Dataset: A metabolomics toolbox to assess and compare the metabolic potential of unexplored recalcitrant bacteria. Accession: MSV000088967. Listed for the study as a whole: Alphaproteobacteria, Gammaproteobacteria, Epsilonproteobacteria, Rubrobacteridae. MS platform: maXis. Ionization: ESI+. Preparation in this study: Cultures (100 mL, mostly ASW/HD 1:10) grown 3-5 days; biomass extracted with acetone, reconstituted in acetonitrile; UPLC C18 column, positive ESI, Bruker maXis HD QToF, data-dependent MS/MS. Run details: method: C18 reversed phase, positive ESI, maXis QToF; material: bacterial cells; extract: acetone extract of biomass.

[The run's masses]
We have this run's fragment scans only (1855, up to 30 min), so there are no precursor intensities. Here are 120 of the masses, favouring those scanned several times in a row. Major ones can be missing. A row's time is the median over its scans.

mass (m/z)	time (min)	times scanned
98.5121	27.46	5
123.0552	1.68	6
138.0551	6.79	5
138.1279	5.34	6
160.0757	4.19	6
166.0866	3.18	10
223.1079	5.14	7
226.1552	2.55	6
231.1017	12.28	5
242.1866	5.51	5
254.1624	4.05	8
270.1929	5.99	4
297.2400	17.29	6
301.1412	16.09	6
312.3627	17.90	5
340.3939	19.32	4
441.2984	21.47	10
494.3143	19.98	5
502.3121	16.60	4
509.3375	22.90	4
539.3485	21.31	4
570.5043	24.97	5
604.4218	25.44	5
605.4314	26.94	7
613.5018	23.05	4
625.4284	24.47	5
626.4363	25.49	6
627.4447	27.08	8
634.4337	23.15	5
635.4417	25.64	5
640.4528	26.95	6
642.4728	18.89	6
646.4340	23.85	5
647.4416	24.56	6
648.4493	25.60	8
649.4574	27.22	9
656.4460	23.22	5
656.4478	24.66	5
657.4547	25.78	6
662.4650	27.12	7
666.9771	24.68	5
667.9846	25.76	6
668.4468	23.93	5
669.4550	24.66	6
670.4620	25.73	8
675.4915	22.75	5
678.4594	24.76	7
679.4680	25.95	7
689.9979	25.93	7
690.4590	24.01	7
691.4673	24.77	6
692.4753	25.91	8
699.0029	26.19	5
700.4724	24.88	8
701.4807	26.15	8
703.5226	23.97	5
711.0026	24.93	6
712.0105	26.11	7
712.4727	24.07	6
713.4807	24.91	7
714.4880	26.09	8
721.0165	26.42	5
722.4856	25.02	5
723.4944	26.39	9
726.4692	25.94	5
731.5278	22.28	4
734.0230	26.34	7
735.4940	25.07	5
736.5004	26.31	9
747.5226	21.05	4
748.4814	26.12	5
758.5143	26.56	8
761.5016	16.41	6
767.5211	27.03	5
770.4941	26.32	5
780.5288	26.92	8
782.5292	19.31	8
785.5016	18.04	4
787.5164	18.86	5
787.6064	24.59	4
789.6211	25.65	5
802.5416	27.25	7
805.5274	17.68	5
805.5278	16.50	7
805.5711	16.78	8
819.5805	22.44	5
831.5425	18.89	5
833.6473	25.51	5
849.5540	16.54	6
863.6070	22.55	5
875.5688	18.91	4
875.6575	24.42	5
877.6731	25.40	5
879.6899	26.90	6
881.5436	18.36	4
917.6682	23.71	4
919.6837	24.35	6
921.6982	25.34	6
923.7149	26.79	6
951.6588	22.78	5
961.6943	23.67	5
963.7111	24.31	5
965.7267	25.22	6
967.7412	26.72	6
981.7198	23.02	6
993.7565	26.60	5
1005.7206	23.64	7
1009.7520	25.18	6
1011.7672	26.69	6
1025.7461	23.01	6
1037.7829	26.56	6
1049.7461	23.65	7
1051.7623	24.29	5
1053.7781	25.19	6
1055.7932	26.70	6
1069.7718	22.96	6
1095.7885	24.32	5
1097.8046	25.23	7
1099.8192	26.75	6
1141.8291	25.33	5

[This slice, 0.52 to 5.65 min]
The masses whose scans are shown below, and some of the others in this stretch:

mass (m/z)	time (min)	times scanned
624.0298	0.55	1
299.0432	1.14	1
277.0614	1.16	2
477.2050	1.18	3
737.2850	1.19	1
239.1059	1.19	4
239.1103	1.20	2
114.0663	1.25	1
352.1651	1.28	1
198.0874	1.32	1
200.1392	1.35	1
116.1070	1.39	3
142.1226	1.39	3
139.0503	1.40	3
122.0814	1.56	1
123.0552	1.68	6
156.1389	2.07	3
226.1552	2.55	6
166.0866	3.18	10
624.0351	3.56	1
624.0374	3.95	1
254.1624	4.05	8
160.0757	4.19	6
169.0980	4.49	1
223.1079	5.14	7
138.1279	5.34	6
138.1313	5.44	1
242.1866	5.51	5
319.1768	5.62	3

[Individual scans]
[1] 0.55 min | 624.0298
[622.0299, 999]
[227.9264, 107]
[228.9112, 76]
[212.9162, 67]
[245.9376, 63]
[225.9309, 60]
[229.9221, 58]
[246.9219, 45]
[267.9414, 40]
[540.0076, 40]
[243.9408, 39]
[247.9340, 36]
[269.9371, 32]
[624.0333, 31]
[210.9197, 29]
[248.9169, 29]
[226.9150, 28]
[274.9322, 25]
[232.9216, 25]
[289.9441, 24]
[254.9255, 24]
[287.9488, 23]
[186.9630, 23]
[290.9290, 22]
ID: Likely inorganic or metal-containing ion. Confidence 0.80.

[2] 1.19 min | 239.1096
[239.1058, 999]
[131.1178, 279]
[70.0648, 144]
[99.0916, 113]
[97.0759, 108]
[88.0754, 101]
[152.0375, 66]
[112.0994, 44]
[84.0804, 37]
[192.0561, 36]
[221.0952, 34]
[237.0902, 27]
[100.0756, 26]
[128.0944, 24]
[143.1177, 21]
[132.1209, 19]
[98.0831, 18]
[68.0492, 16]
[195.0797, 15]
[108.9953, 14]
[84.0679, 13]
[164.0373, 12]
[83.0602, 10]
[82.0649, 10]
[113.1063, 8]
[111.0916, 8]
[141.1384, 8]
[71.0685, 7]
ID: Low-mass fragments fit 143.1177 C7H15N2O+, 131.1178 C6H15N2O+, 100.0756 C5H10NO+, 99.0916 C5H11N2+, 97.0759 C5H9N2+, 88.0754 C4H10NO+, 84.0804 C5H10N+, 70.0648 C4H8N+, 68.0492 C4H6N+. Commonly read as 70.0648 (proline immonium), though other structures fit.

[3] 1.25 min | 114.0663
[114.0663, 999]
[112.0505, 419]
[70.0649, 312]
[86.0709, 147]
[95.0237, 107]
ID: Likely formula C4H7N3O ([M+H]+, ion C4H8N3O+).

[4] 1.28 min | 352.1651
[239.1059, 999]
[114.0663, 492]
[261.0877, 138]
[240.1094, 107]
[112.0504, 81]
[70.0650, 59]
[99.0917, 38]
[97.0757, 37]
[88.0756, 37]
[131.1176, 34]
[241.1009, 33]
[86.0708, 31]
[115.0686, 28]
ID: Low-mass fragments fit 114.0663 C4H8N3O+, 112.0504 C4H6N3O+, 70.0650 C4H8N+. Ranked ion formulas (unconfirmed): C20H22N3O3+, score 0.12.

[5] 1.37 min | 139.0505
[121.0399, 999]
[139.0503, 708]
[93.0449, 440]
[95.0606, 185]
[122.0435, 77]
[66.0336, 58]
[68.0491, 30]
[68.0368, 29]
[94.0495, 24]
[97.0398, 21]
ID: Putatively Urocanic acid (C6H6N2O2, [M+H]+): O=C(O)C=Cc1c[nH]cn1. (Azoles).
Fragment ions:
- 139.0503 precursor
- 121.0399 C6H5N2O+ (H2O lost)
- 97.0398 C4H5N2O+ (C2H2O lost)
- 95.0606 C5H7N2+ (CO2 lost)
- 93.0449 C5H5N2+ (CH2O2 lost)
- 66.0336 C4H4N+ (C2H3NO2 lost)

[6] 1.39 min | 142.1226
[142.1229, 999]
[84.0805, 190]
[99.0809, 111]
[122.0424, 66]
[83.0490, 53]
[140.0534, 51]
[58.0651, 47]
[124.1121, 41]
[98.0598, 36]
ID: The ion is C8H16NO+. Confidence 0.99.
Fragment ions:
- 142.1229 precursor
- 124.1121 C8H14N+ (H2O lost)
- 99.0809 C6H11O+ (C2H5N lost)
- 98.0598 C5H8NO+ (C3H8 lost)
- 84.0805 C5H10N+ (C3H6O lost)
- 83.0490 C5H7O+ (C3H9N lost)
- 58.0651 C3H8N+ (C5H8O lost)

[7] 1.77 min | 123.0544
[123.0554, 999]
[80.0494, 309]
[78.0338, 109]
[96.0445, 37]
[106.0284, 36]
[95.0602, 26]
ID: Mass differences fit NH3 to 106.0284, HCN to 96.0445, HNCO to 80.0494, CH3NO to 78.0338. Low-mass fragments fit 96.0445 C5H6NO+, 95.0602 C5H7N2+, 80.0494 C5H6N+, 78.0338 C5H4N+.

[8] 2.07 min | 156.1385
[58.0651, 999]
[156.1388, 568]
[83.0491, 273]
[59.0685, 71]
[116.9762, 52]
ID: Likely Triacetonamine, CC1(C)CC(=O)CC(C)(C)N1 (C9H17NO, [M+H]+). Confidence 0.87. Class: Piperidines.
Fragment ions:
- 156.1388 precursor
- 83.0491 C5H7O+ (C4H11N lost)
- 58.0651 C3H8N+ (C6H10O lost)
Possible structures for C9H17NO [M+H]+ (probability):
- Triacetonamine, CC1(C)CC(=O)CC(C)(C)N1, p=0.87
- none of these, p=0.13

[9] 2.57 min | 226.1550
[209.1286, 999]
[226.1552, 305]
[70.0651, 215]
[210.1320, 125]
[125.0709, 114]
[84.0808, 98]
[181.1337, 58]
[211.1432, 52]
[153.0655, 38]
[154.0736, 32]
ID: Likely formula C11H19N3O2 ([M+H]+, ion C11H20N3O2+). Confidence 0.81. Class: Carboxylic acids and derivatives.
Fragment ions:
- 226.1552 precursor
- 209.1286 C11H17N2O2+ (NH3 lost)
- 181.1337 C10H17N2O+ (CH3NO lost)
- 125.0709 C6H9N2O+ (C5H11NO lost)
- 84.0808 C5H10N+ (C6H10N2O2 lost)
- 70.0651 C4H8N+ (C7H12N2O2 lost)

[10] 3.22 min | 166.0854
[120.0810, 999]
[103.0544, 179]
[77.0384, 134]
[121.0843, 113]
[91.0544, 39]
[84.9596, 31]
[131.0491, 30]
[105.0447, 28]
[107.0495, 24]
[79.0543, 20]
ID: Mass differences fit CH2O2 to 120.0810. Low-mass fragments fit 120.0810 C8H10N+, 103.0544 C8H7+, 77.0384 C6H5+. Commonly read as 120.0810 (phenylalanine immonium), though other structures fit.

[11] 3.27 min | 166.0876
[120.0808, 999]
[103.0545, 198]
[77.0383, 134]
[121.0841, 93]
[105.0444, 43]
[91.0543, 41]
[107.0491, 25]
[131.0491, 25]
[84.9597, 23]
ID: Low-mass fragments fit 120.0808 C8H10N+, 103.0545 C8H7+, 77.0383 C6H5+. Commonly read as 120.0808 (phenylalanine immonium), though other structures fit.

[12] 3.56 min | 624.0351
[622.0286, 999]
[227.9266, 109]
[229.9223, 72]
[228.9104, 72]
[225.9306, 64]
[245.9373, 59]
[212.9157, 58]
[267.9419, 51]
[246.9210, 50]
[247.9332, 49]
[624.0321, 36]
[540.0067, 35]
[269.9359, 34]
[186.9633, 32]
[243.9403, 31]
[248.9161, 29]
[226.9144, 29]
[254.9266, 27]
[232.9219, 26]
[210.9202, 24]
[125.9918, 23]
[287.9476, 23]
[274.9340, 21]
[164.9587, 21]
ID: Likely inorganic or metal-containing ion. Confidence 0.80.

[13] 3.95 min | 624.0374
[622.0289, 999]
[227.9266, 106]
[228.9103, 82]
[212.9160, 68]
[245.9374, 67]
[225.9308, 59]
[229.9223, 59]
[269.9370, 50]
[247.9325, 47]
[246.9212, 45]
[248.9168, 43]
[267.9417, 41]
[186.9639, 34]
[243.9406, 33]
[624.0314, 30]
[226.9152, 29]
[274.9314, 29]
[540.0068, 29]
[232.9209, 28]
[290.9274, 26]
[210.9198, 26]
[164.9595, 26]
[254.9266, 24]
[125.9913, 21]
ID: Likely inorganic or metal-containing ion. Confidence 0.80.

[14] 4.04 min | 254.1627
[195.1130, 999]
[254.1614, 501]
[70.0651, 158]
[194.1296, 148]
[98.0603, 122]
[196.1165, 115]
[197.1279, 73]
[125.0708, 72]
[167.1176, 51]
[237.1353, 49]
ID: Tentatively Verpacamide A, NC(N)=NCCCC1NC(=O)C2CCCN2C1=O or a related isomer (C11H19N5O2, [M+H]+). Confidence 0.59. Class: Carboxylic acids and derivatives.
Fragment ions:
- 254.1614 precursor
- 237.1353 C11H17N4O2+ (NH3 lost)
- 197.1279 C10H17N2O2+ (CH3N3 lost)
- 195.1130 C10H15N2O2+ (CH5N3 lost)
- 194.1296 C10H16N3O+ (CH4N2O lost)
- 167.1176 C9H15N2O+ (C2H5N3O lost)
- 125.0708 C6H9N2O+ (C5H11N3O lost)
- 98.0603 C5H8NO+ (C6H12N4O lost)
- 70.0651 C4H8N+ (C7H12N4O2 lost)

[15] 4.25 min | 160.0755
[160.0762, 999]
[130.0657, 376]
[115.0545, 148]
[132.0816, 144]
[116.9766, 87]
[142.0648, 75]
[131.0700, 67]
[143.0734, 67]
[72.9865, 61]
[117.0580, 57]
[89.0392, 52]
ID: [M+H]+ of C10H9NO; best candidate, uncertain: quinolin-4-ylmethanol, OCc1ccnc2ccccc12. Confidence 0.60.
Fragment ions:
- 160.0762 precursor
- 143.0734 C10H9N+•
- 142.0648 C10H8N+ (H2O lost)
- 132.0816 C9H10N+ (CO lost)
- 130.0657 C9H8N+ (CH2O lost)
- 117.0580 C8H7N+•
- 115.0545 C9H7+ (CH3NO lost)
- 89.0392 C7H5+ (C3H5NO lost)
Possible structures for C10H9NO [M+H]+ (probability):
- quinolin-4-ylmethanol, OCc1ccnc2ccccc12, p=0.60
- none of these, p=0.40

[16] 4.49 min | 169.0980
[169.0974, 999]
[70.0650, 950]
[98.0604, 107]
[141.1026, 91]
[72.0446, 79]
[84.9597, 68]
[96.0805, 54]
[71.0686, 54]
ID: Likely Cyclo(-Ala-Pro), CC1N=C(O)C2CCCN2C1=O (C8H12N2O2, [M+H]+). Confidence 0.70. Class: Carboxylic acids and derivatives.
Fragment ions:
- 169.0974 precursor
- 141.1026 C7H13N2O+ (CO lost)
- 98.0604 C5H8NO+ (C3H5NO lost)
- 96.0805 C6H10N+ (C2H3NO2 lost)
- 72.0446 C3H6NO+ (C5H7NO lost)
- 70.0650 C4H8N+ pyrrolinium (proline/pyrrolidine immonium)
Possible structures for C8H12N2O2 [M+H]+ (probability):
- Cyclo(-Ala-Pro), CC1N=C(O)C2CCCN2C1=O, p=0.70
- none of these, p=0.30

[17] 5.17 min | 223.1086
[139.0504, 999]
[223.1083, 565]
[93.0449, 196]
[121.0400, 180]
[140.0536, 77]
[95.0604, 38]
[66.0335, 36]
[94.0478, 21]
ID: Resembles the [M+H]+ spectrum of a known compound (CCCCC(=O)NC(Cc1c[nH]cn1)C(=O)O, m/z 240.1343); the precursor differs by -H3N. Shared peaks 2, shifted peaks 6. That gives C11H15N2O3+. The formula is firmer than the structure.
Fragment ions:
- 223.1083 precursor
- 139.0504 C6H7N2O2+ (C5H8O lost)
- 121.0400 C6H5N2O+ (C5H10O2 lost)
- 95.0604 C5H7N2+ (C6H8O3 lost)
- 93.0449 C5H5N2+ (C6H10O3 lost)
- 66.0335 C4H4N+ (C7H11NO3 lost)

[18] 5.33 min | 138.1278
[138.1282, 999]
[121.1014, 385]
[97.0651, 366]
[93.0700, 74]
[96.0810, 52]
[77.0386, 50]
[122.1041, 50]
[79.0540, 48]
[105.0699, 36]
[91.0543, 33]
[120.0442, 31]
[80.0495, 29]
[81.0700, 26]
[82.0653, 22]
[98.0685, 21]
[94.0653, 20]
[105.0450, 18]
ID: Likely formula C9H15N ([M+H]+, ion C9H16N+). Confidence 0.94.
Fragment ions:
- 138.1282 precursor
- 121.1014 C9H13+ (NH3 lost)
- 96.0810 C6H10N+ (C3H6 lost)
- 94.0653 C6H8N+ (C3H8 lost)
- 93.0700 C7H9+ (C2H7N lost)
- 82.0653 C5H8N+ (C4H8 lost)
- 81.0700 C6H9+ (C3H7N lost)
- 80.0495 C5H6N+ (C4H10 lost)
- 79.0540 C6H7+ (C3H9N lost)

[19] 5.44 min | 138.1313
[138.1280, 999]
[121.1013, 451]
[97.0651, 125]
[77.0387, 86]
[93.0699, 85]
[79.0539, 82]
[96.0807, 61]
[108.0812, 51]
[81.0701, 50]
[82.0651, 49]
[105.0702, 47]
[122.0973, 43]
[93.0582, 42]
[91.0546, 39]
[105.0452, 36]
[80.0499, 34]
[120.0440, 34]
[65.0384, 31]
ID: No confident match or formula.

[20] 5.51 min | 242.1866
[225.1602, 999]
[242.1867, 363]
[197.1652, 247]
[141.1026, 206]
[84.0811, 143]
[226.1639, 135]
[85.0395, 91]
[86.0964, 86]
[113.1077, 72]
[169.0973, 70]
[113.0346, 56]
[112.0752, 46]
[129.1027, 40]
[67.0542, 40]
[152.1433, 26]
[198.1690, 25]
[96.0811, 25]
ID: Likely formula C12H23N3O2 ([M+H]+, ion C12H24N3O2+). Confidence 0.74.
Fragment ions:
- 242.1867 precursor
- 225.1602 C12H21N2O2+ (NH3 lost)
- 197.1652 C11H21N2O+ (CH3NO lost)
- 169.0973 C8H13N2O2+ (C4H11N lost)
- 141.1026 C7H13N2O+ (C5H11NO lost)
- 129.1027 C6H13N2O+ (C6H11NO lost)
- 113.1077 C6H13N2+ (C6H11NO2 lost)
- 113.0346 C4H5N2O2+ (C8H19N lost)
- 112.0752 C6H10NO+ (C6H14N2O lost)
- 86.0964 C5H12N+ (C7H12N2O2 lost)
- 85.0395 C3H5N2O+ (C9H19NO lost)
- 84.0811 C5H10N+ (C7H14N2O2 lost)
Possible structures for C12H23N3O2 [M+H]+ (probability):
- 3-(4-aminobutyl)-6-(2-methylpropyl)piperazine-2,5-dione, CC(C)CC1NC(=O)C(CCCCN)NC1=O, p=0.40
- 3-(4-aminobutyl)-6-[(2S)-butan-2-yl]piperazine-2,5-dione, CCC(C)C1NC(=O)C(CCCCN)NC1=O (in silico), p=0.10
- none of these, p=0.50

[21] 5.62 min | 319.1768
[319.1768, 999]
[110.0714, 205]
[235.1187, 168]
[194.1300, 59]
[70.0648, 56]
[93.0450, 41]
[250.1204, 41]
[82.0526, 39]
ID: Ranked ion formulas (unconfirmed): C16H23N4O3+, score 0.67. If right, neutral C16H22N4O3, [M+H]+. Assuming C16H23N4O3+: assigned product ions: 235.1187 C11H15N4O2+, 194.1300 C10H16N3O+, 110.0714 C5H8N3+, 93.0450 C5H5N2+, 70.0648 C4H8N+.

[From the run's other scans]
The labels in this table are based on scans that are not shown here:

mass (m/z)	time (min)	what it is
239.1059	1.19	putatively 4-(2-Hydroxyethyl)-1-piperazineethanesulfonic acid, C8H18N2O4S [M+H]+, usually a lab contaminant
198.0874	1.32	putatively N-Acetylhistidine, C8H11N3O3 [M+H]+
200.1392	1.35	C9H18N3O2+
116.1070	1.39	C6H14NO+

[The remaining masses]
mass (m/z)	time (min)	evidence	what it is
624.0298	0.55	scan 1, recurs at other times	probably an inorganic or metal-containing ion (perhaps background, or a peak's tail)
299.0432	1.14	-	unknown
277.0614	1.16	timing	probably [M+K]+ of the molecule that gives 239.1059 (C8H18N2O4S), usually a lab contaminant
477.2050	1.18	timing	probably [2M+H]+ of the molecule that gives 239.1059 (C8H18N2O4S), usually a lab contaminant
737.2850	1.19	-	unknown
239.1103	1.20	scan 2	unknown
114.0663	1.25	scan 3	probably C4H7N3O [M+H]+
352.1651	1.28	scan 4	unknown
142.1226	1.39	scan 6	C8H16NO+
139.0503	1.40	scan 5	putatively Urocanic acid, C6H6N2O2 [M+H]+
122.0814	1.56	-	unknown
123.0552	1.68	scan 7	unknown
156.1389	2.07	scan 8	likely Triacetonamine, C9H17NO [M+H]+, usually a lab contaminant
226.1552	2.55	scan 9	probably C11H19N3O2 [M+H]+
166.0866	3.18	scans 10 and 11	unknown
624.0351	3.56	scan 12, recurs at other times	probably an inorganic or metal-containing ion (perhaps background, or a peak's tail)
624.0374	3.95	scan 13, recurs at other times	probably an inorganic or metal-containing ion (perhaps background, or a peak's tail)
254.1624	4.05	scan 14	tentatively Verpacamide A or an isomer, C11H19N5O2 [M+H]+
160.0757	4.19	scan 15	tentatively quinolin-4-ylmethanol, C10H9NO [M+H]+
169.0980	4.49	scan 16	likely Cyclo(-Ala-Pro), C8H12N2O2 [M+H]+
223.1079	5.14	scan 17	C11H15N2O3+
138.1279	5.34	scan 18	probably C9H15N [M+H]+
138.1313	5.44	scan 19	unknown
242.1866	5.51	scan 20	probably C12H23N3O2 [M+H]+
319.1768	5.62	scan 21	unknown

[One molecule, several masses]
- At 1.19 min, 3 masses probably come from one molecule, putatively 4-(2-Hydroxyethyl)-1-piperazineethanesulfonic acid (C8H18N2O4S), usually a lab contaminant: 239.1059 [M+H]+, 277.0614 [M+K]+ and 477.2050 [2M+H]+.